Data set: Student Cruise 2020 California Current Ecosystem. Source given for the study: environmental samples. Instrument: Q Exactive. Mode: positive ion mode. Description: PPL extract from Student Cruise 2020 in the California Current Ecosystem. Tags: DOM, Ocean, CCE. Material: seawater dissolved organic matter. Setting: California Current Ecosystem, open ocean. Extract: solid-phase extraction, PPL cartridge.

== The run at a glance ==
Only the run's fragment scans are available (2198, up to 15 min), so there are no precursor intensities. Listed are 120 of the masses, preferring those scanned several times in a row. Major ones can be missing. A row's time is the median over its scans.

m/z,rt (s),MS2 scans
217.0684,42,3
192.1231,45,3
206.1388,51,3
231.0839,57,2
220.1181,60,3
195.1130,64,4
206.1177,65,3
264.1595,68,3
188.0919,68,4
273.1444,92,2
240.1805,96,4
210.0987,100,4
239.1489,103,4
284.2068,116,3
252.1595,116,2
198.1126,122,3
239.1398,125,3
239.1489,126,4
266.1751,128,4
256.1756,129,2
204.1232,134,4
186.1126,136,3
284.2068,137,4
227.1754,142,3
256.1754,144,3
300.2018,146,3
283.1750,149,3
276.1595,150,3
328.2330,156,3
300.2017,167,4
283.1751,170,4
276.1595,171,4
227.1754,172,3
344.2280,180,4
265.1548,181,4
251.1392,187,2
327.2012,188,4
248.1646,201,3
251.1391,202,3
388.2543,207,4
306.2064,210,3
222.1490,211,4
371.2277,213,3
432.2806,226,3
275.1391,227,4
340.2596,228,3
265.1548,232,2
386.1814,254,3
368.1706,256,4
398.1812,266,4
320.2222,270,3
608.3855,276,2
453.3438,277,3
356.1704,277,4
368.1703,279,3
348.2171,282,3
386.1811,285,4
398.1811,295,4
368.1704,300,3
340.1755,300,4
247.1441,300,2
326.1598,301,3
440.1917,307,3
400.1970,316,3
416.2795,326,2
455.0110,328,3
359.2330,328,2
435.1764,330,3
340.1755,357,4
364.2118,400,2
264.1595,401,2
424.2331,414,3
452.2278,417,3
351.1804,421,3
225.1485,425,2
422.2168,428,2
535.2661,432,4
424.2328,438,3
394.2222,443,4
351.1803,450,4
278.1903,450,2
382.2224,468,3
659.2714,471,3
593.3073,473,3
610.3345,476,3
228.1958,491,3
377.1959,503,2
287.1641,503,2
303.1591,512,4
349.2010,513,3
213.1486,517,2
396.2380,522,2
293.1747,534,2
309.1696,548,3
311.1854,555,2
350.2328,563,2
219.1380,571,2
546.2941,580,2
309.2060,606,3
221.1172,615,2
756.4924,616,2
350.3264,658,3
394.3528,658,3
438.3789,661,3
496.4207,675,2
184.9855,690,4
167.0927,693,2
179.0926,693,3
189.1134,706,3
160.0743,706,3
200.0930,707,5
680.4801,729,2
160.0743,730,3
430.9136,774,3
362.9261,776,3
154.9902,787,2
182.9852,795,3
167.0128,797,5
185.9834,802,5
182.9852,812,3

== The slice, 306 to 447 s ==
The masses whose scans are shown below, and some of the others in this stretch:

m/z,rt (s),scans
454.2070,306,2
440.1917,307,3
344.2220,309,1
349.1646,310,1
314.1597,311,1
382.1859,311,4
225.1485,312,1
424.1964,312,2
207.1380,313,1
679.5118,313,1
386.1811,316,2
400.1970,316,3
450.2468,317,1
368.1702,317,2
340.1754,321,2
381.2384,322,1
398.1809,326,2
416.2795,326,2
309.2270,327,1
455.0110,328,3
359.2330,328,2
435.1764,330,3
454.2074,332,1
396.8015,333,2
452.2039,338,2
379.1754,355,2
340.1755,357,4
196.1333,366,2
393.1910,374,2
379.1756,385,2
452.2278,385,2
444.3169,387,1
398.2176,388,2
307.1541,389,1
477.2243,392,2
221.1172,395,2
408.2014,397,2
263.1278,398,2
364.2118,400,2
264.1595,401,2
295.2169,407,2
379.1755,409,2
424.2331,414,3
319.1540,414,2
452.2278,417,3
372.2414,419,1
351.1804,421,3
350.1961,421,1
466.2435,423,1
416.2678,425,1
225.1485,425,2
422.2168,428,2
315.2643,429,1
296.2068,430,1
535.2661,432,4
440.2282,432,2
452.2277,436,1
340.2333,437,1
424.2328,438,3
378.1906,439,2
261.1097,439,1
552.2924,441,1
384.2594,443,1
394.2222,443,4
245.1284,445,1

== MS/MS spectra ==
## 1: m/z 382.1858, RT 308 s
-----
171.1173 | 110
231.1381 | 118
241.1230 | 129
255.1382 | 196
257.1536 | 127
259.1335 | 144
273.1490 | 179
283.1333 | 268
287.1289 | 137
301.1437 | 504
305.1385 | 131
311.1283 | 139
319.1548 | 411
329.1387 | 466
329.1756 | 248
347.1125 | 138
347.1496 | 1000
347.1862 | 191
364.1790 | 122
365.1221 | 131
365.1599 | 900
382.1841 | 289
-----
Ion formula C19H28NO7+; adduct and structure open.
Peak assignments: 382.1841 precursor; 365.1599 C19H25O7+ (loss of NH3); 347.1496 C19H23O6+ (loss of H2O + NH3); 329.1387 C19H21O5+ (loss of 2 H2O + NH3); 319.1548 C18H23O5+ (loss of CH5NO2); 311.1283 C19H19O4+; 305.1385 C17H21O5+ (loss of C2H7NO2); 301.1437 C18H21O4+; 287.1289 C17H19O4+; 283.1333 C18H19O3+; 273.1490 C17H21O3+; 259.1335 C16H19O3+; 257.1536 C17H21O2+; 255.1382 C17H19O2+; 241.1230 C16H17O2+; 231.1381 C15H19O2+; 171.1173 C13H15+

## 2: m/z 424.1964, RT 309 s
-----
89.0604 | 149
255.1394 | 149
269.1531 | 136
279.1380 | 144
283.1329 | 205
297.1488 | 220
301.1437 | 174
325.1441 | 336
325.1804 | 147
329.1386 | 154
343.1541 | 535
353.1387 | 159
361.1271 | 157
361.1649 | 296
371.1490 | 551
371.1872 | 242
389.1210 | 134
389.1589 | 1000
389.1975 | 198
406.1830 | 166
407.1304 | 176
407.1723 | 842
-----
Ion C21H30NO8+, likely [M+NH4]+ of C21H26O8; structure open.
Peak assignments: 407.1723 C21H27O8+ (loss of NH3); 371.1490 C21H23O6+ (loss of 2 H2O + NH3); 361.1649 C20H25O6+ (loss of CH5NO2); 353.1387 C21H21O5+; 343.1541 C20H23O5+; 329.1386 C19H21O5+; 325.1441 C20H21O4+; 301.1437 C18H21O4+; 297.1488 C19H21O3+; 283.1329 C18H19O3+; 279.1380 C19H19O2+; 255.1394 C17H19O2+; 89.0604 C4H9O2+

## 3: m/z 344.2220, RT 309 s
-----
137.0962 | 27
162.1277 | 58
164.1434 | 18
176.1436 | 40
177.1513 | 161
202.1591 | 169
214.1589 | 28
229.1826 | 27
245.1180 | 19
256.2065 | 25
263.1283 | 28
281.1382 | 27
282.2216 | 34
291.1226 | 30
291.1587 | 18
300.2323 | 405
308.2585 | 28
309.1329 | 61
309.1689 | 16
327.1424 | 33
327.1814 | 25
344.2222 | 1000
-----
Ion formula C21H30NO3+; adduct and structure open.
Peak assignments: 344.2222 precursor; 300.2323 C20H30NO+ (loss of CO2); 282.2216 C20H28N+ (loss of CH2O3); 256.2065 C18H26N+ (loss of C3H4O3); 245.1180 C15H17O3+ (loss of C6H13N); 214.1589 C15H20N+; 202.1591 C14H20N+; 177.1513 C12H19N+•; 176.1436 C12H18N+; 164.1434 C11H18N+; 162.1277 C11H16N+; 137.0962 C9H13O+

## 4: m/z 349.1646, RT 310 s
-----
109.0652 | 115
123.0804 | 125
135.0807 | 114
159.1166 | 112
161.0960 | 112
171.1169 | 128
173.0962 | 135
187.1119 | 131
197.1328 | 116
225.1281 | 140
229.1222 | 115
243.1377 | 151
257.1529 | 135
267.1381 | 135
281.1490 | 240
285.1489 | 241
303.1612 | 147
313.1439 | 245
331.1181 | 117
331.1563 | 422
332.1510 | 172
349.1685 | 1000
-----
Losses from the precursor: 2 H2O to 313.1439, CH2O2 to 303.1612, CH2O2 + H2O to 285.1489, C6H10O5 to 187.1119. Small ions: 171.1169 C13H15+, 135.0807 C9H11O+, 123.0804 C8H11O+, 109.0652 C7H9O+.

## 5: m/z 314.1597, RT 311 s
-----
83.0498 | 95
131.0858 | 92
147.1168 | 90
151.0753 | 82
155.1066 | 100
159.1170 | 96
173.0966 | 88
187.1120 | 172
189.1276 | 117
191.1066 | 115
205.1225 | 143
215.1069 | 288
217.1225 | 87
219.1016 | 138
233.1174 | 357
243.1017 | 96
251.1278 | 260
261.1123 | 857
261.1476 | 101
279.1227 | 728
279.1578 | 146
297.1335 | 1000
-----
Ion C15H24NO6+, likely [M+NH4]+ of C15H20O6; structure open.
Peak assignments: 297.1335 C15H21O6+ (loss of NH3); 279.1227 C15H19O5+ (loss of H2O + NH3); 261.1123 C15H17O4+ (loss of 2 H2O + NH3); 251.1278 C14H19O4+ (loss of CH5NO2); 243.1017 C15H15O3+; 233.1174 C14H17O3+; 219.1016 C13H15O3+; 217.1225 C14H17O2+; 215.1069 C14H15O2+; 205.1225 C13H17O2+; 191.1066 C12H15O2+; 189.1276 C13H17O+; 187.1120 C13H15O+; 173.0966 C12H13O+; 159.1170 C12H15+; 155.1066 C9H15O2+; 151.0753 C9H11O2+; 147.1168 C11H15+; 131.0858 C10H11+; 83.0498 C5H7O+

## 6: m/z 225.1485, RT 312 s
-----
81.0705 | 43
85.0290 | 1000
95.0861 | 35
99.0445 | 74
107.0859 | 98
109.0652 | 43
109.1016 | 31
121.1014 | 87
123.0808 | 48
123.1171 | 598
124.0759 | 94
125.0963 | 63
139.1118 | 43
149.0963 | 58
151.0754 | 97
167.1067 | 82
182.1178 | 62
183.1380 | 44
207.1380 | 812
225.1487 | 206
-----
Ion formula C13H21O3+; adduct and structure open.
Peak assignments: 225.1487 precursor; 207.1380 C13H19O2+ (loss of H2O); 183.1380 C11H19O2+ (loss of C2H2O); 167.1067 C10H15O2+ (loss of C3H6O); 151.0754 C9H11O2+ (loss of C4H10O); 149.0963 C10H13O+ (loss of C3H8O2); 139.1118 C9H15O+ (loss of C4H6O2); 125.0963 C8H13O+; 123.1171 C9H15+; 123.0808 C8H11O+; 109.0652 C7H9O+; 107.0859 C8H11+; 99.0445 C5H7O2+; 85.0290 C4H5O2+; 81.0705 C6H9+

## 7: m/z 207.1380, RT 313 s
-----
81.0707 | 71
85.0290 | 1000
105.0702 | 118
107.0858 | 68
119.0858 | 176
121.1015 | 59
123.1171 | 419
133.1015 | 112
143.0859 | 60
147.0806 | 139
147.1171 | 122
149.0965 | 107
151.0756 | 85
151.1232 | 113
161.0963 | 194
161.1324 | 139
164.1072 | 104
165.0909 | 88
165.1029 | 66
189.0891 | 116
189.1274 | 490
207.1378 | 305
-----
Ion formula C13H19O2+; adduct and structure open.
Peak assignments: 207.1378 precursor; 189.1274 C13H17O+ (loss of H2O); 165.0909 C10H13O2+ (loss of C3H6); 161.1324 C12H17+ (loss of CH2O2); 161.0963 C11H13O+ (loss of C2H6O); 151.0756 C9H11O2+ (loss of C4H8); 149.0965 C10H13O+ (loss of C3H6O); 147.1171 C11H15+ (loss of C2H4O2); 147.0806 C10H11O+ (loss of C3H8O); 143.0859 C11H11+; 123.1171 C9H15+ (loss of C4H4O2); 119.0858 C9H11+ (loss of C4H8O2); 107.0858 C8H11+; 105.0702 C8H9+; 85.0290 C4H5O2+; 81.0707 C6H9+

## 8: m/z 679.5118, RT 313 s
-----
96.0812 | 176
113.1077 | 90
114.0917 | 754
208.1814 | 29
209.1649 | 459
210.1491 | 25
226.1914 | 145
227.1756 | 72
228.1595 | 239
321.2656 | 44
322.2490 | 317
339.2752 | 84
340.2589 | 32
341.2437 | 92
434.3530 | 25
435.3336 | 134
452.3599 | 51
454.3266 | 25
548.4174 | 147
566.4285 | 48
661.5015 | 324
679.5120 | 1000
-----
Ion formula probably C36H67N6O6+. This scan alone may not settle the call.
Peak assignments: 679.5120 precursor; 661.5015 C36H65N6O5+ (loss of H2O); 566.4285 C30H56N5O5+; 548.4174 C30H54N5O4+; 452.3599 C24H46N5O3+; 435.3336 C24H43N4O3+; 341.2437 C18H33N2O4+; 228.1595 C12H22NO3+; 227.1756 C12H23N2O2+; 226.1914 C12H24N3O+; 209.1649 C12H21N2O+; 114.0917 C6H12NO+; 113.1077 C6H13N2+; 96.0812 C6H10N+

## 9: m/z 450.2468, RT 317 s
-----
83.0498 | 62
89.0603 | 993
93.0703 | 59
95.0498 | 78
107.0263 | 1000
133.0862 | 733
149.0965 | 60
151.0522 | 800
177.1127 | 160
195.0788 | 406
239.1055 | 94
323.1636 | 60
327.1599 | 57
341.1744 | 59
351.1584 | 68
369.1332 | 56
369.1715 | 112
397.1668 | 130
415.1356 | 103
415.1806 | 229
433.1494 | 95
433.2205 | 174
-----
[M+NH4]+ of C18H37ClO9, probably OCCOCCOCCOCCOCCOCCOCCOCCOCCCl.
Peak assignments: 433.2205 C18H38ClO9+ (loss of NH3); 351.1584 C16H28ClO6+; 341.1744 C15H30ClO6+; 323.1636 C15H28ClO5+; 239.1055 C10H20ClO4+; 195.0788 C8H16ClO3+; 177.1127 C8H17O4+; 151.0522 C6H12ClO2+; 149.0965 C10H13O+; 107.0263 C4H8ClO+; 95.0498 C6H7O+; 93.0703 C7H9+; 89.0603 C4H9O2+; 83.0498 C5H7O+
Structure candidates for C18H37ClO9 [M+NH4]+, most likely first: OCCOCCOCCOCCOCCOCCOCCOCCOCCCl 74%; none of these 26%

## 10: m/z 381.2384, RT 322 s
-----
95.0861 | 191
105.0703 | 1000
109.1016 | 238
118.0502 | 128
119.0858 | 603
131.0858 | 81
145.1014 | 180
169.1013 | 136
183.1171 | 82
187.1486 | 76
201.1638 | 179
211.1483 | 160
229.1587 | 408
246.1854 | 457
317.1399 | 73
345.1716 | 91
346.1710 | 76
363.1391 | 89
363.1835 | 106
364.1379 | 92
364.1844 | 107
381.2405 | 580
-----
Ion formula probably C20H33N2O5+. Another ion of the same compound would help confirm this.
Peak assignments: 381.2405 precursor; 246.1854 C16H24NO+; 229.1587 C16H21O+; 201.1638 C15H21+; 187.1486 C14H19+; 183.1171 C14H15+; 169.1013 C13H13+; 131.0858 C10H11+; 119.0858 C9H11+; 118.0502 C4H8NO3+; 109.1016 C8H13+; 105.0703 C8H9+; 95.0861 C7H11+

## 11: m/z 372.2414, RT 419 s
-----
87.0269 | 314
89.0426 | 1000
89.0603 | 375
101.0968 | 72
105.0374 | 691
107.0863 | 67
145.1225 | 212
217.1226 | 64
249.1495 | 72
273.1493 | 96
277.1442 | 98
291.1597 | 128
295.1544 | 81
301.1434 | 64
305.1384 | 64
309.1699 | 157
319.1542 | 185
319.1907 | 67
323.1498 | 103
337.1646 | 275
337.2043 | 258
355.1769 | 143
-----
Ion C16H38NO6S+, likely [M+NH4]+ of C16H34O6S; structure open.
Peak assignments: 337.2043 C16H33O5S+ (loss of H2O + NH3); 145.1225 C8H17O2+; 107.0863 C8H11+; 105.0374 C4H9OS+; 101.0968 C6H13O+; 89.0603 C4H9O2+; 89.0426 C4H9S+; 87.0269 C4H7S+

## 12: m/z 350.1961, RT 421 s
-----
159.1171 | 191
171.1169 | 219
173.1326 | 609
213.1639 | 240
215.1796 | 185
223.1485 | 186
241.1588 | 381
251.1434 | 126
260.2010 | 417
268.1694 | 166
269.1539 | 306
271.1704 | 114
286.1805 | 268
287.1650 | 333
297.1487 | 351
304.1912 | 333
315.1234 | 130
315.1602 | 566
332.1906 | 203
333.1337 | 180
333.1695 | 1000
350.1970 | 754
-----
Ion formula C19H28NO5+; adduct and structure open.
Peak assignments: 350.1970 precursor; 315.1602 C19H23O4+ (loss of H2O + NH3); 304.1912 C18H26NO3+ (loss of CH2O2); 297.1487 C19H21O3+ (loss of 2 H2O + NH3); 287.1650 C18H23O3+ (loss of CH5NO2); 286.1805 C18H24NO2+ (loss of CH2O2 + H2O); 271.1704 C18H23O2+ (loss of CH5NO3); 269.1539 C18H21O2+; 260.2010 C17H26NO+ (loss of C2H2O4); 251.1434 C18H19O+; 241.1588 C17H21O+; 223.1485 C17H19+; 215.1796 C16H23+; 213.1639 C16H21+; 173.1326 C13H17+; 171.1169 C13H15+; 159.1171 C12H15+

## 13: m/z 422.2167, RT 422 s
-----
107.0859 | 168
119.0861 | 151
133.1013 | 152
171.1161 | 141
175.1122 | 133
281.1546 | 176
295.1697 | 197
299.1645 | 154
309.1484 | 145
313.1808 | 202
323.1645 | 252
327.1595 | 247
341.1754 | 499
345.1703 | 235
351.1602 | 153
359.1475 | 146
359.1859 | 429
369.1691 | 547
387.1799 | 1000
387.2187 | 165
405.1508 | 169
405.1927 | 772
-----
Ion C22H32NO7+, likely [M+NH4]+ of C22H28O7; structure open.
Peak assignments: 405.1927 C22H29O7+ (loss of NH3); 359.1859 C21H27O5+ (loss of CH5NO2); 351.1602 C22H23O4+; 345.1703 C20H25O5+ (loss of C2H7NO2); 341.1754 C21H25O4+; 327.1595 C20H23O4+; 323.1645 C21H23O3+; 313.1808 C20H25O3+; 299.1645 C19H23O3+; 295.1697 C20H23O2+; 281.1546 C19H21O2+; 175.1122 C12H15O+; 119.0861 C9H11+; 107.0859 C8H11+

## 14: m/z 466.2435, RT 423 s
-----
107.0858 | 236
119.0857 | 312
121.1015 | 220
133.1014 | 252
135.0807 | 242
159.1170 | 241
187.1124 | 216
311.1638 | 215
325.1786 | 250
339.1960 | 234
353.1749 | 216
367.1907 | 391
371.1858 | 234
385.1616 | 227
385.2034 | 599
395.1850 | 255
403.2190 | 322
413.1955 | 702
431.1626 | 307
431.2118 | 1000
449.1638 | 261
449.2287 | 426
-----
Ion C24H36NO8+, likely [M+NH4]+ of C24H32O8; structure open.
Peak assignments: 385.2034 C23H29O5+; 371.1858 C22H27O5+; 367.1907 C23H27O4+; 353.1749 C22H25O4+; 339.1960 C22H27O3+; 187.1124 C13H15O+; 159.1170 C12H15+; 135.0807 C9H11O+; 119.0857 C9H11+; 107.0858 C8H11+

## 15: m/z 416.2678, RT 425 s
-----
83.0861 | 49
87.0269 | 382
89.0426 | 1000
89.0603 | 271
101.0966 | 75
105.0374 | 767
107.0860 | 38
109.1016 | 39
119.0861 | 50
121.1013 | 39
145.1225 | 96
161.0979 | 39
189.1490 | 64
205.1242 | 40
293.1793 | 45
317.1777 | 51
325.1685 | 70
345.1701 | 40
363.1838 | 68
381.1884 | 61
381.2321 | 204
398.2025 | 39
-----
Ion formula probably C18H42NO7S+. This spectrum alone may not be enough to confirm it.
Peak assignments: 381.2321 C18H37O6S+ (loss of H2O + NH3); 189.1490 C10H21O3+; 145.1225 C8H17O2+; 119.0861 C9H11+; 105.0374 C4H9OS+; 101.0966 C6H13O+; 89.0603 C4H9O2+; 89.0426 C4H9S+; 87.0269 C4H7S+; 83.0861 C6H11+
Structure candidates for C18H38O7S [M+NH4]+, most likely first: 2-[2-(2-dodecoxyethoxy)ethoxy]ethyl hydrogen sulfate, CCCCCCCCCCCCOCCOCCOCCOS(=O)(=O)O 41%; none of these 59%

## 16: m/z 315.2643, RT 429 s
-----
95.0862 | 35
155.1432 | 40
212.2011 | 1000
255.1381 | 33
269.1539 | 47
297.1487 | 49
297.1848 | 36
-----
Tentatively 2-[3-(decanoylamino)propyl-dimethylazaniumyl]acetate, CCCCCCCCCC(=O)NCCC[N+](C)(C)CC(=O)[O-] (C17H34N2O3, [M+H]+).
Peak assignments: 212.2011 C13H26NO+
Structure candidates for C17H34N2O3 [M+H]+, most likely first: 2-[3-(decanoylamino)propyl-dimethylazaniumyl]acetate, CCCCCCCCCC(=O)NCCC[N+](C)(C)CC(=O)[O-] 69%; none of these 31%

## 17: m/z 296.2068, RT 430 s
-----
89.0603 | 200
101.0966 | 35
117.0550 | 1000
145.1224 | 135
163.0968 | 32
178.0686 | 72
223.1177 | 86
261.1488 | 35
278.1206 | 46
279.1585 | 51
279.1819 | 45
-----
Tentatively methyl 2-[2-[2-(2-butoxyethoxy)ethoxy]ethoxy]acetate, CCCCOCCOCCOCCOCC(=O)OC (C13H26O6, [M+NH4]+).
Peak assignments: 279.1819 C13H27O6+ (loss of NH3); 223.1177 C9H19O6+ (loss of C4H11N); 145.1224 C8H17O2+; 117.0550 C5H9O3+; 89.0603 C4H9O2+
Structure candidates for C13H26O6 [M+NH4]+, most likely first: methyl 2-[2-[2-(2-butoxyethoxy)ethoxy]ethoxy]acetate, CCCCOCCOCCOCCOCC(=O)OC 65%; none of these 35%

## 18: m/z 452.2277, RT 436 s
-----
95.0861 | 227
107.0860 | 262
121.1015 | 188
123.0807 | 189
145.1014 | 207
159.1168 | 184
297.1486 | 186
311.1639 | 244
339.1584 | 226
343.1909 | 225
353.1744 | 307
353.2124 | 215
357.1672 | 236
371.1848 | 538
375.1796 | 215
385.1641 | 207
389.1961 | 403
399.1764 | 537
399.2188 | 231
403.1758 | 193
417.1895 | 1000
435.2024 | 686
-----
Ion C23H34NO8+, likely [M+NH4]+ of C23H30O8; structure open.
Peak assignments: 435.2024 C23H31O8+ (loss of NH3); 403.1758 C22H27O7+; 389.1961 C22H29O6+ (loss of CH5NO2); 343.1909 C21H27O4+; 159.1168 C12H15+; 123.0807 C8H11O+; 107.0860 C8H11+; 95.0861 C7H11+

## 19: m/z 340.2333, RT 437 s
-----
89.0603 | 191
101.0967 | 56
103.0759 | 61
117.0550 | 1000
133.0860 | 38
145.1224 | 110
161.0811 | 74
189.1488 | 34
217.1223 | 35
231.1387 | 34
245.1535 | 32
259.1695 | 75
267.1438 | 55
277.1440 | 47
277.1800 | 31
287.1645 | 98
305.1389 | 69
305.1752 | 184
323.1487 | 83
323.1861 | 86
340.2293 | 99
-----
Tentatively CCCCOCCOCCOCCOCCOCC(=O)OC (C15H30O7, [M+NH4]+).
Peak assignments: 267.1438 C11H23O7+ (loss of C4H11N); 161.0811 C7H13O4+; 145.1224 C8H17O2+; 117.0550 C5H9O3+; 103.0759 C5H11O2+; 101.0967 C6H13O+; 89.0603 C4H9O2+
Structure candidates for C15H30O7 [M+NH4]+, most likely first: CCCCOCCOCCOCCOCCOCC(=O)OC 69%; none of these 31%

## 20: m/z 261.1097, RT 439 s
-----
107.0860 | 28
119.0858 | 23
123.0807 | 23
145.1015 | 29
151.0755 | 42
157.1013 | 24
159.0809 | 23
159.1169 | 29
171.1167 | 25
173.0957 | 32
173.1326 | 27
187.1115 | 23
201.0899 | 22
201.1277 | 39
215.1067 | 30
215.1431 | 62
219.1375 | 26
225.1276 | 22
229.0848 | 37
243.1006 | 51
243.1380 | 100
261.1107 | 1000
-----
Ion C13H18NaO4+, likely [M+Na]+ of C13H18O4; structure open.
Peak assignments: 261.1107 precursor; 243.1006 C13H16NaO3+ (loss of H2O); 229.0848 C12H14NaO3+ (loss of CH4O); 201.0899 C11H14NaO2+ (loss of C2H4O2); 187.1115 C13H15O+; 173.0957 C12H13O+; 159.1169 C12H15+; 159.0809 C11H11O+; 157.1013 C12H13+; 151.0755 C9H11O2+; 123.0807 C8H11O+; 119.0858 C9H11+; 107.0860 C8H11+

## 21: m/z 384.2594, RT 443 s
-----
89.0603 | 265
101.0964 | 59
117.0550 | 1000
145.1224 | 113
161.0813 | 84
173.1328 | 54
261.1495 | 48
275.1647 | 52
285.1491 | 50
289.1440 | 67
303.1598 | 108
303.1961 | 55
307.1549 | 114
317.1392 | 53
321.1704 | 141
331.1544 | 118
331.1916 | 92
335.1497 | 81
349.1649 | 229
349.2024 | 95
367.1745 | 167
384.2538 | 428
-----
Tentatively CCCCOCCOCCOCCOCCOCCOCC(=O)OC (C17H34O8, [M+NH4]+).
Peak assignments: 173.1328 C13H17+; 161.0813 C7H13O4+; 145.1224 C8H17O2+; 117.0550 C5H9O3+; 101.0964 C6H13O+; 89.0603 C4H9O2+
Structure candidates for C17H34O8 [M+NH4]+, most likely first: CCCCOCCOCCOCCOCCOCCOCC(=O)OC 51%; none of these 49%

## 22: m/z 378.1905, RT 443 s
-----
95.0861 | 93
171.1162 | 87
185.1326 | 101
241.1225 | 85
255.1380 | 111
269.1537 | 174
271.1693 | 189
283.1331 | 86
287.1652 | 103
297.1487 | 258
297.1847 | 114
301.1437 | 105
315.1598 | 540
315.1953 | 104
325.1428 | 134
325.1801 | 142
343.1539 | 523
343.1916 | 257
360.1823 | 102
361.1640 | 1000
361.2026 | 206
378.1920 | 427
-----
Ion C20H28NO6+, likely [M+NH4]+ of C20H24O6; structure open.

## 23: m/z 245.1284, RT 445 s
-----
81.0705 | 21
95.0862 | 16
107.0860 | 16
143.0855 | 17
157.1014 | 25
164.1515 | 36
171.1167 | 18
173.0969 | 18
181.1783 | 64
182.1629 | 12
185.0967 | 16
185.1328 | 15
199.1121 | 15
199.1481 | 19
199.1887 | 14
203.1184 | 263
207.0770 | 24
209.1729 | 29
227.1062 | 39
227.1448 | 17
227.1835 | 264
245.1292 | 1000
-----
Ion formula probably C14H17N2O2+. This scan alone may not settle the call.

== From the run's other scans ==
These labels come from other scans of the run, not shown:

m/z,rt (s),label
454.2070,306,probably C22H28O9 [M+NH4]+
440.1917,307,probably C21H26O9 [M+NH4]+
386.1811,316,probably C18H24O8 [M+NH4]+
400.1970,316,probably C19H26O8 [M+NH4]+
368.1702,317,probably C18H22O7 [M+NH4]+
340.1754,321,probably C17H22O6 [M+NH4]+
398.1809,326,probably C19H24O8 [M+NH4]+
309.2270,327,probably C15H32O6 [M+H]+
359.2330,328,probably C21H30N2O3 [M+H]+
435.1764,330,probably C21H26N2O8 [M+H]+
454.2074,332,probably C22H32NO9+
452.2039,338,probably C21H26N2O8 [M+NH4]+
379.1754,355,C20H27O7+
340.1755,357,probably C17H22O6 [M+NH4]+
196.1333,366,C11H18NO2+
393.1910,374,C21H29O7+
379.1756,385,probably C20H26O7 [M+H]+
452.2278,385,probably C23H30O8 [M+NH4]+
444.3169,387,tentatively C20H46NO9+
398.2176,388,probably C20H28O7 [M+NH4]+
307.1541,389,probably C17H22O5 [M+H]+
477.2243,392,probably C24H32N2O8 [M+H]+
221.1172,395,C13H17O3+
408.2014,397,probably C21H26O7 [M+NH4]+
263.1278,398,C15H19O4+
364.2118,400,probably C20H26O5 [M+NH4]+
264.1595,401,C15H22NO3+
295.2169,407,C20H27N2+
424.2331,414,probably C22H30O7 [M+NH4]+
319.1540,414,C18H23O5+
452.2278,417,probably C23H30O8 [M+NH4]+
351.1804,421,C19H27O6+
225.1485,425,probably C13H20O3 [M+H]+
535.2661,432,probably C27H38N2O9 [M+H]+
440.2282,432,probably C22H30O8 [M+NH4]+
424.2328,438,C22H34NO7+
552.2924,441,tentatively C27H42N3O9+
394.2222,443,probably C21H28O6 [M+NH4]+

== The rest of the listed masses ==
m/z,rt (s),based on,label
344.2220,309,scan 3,C21H30NO3+
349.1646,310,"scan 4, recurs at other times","not assigned (perhaps background, or a peak's tail)"
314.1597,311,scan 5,probably C15H20O6 [M+NH4]+
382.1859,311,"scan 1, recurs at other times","C19H28NO7+ (perhaps background, or a peak's tail)"
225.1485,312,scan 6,C13H21O3+
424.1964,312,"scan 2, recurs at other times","probably C21H26O8 [M+NH4]+ (perhaps background, or a peak's tail)"
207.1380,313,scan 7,C13H19O2+
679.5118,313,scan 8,tentatively C36H67N6O6+
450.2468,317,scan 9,"likely OCCOCCOCCOCCOCCOCCOCCOCCOCCCl, C18H37ClO9 [M+NH4]+, usually a lab contaminant"
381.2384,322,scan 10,tentatively C20H33N2O5+
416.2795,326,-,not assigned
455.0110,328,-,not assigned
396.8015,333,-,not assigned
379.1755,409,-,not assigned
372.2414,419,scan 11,probably C16H34O6S [M+NH4]+
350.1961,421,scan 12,C19H28NO5+
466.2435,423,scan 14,probably C24H32O8 [M+NH4]+
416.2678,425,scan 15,tentatively C18H42NO7S+
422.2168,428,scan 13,probably C22H28O7 [M+NH4]+
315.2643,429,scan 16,"tentatively 2-[3-(decanoylamino)propyl-dimethylazaniumyl]acetate, C17H34N2O3 [M+H]+, usually a lab contaminant"
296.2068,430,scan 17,"tentatively methyl 2-[2-[2-(2-butoxyethoxy)ethoxy]ethoxy]acetate, C13H26O6 [M+NH4]+, usually a lab contaminant"
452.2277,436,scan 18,probably C23H30O8 [M+NH4]+
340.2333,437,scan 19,"tentatively CCCCOCCOCCOCCOCCOCC(=O)OC, C15H30O7 [M+NH4]+, usually a lab contaminant"
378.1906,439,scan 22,probably C20H24O6 [M+NH4]+
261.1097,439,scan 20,probably C13H18O4 [M+Na]+
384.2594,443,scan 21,"tentatively CCCCOCCOCCOCCOCCOCCOCC(=O)OC, C17H34O8 [M+NH4]+, usually a lab contaminant"
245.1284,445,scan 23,tentatively C14H17N2O2+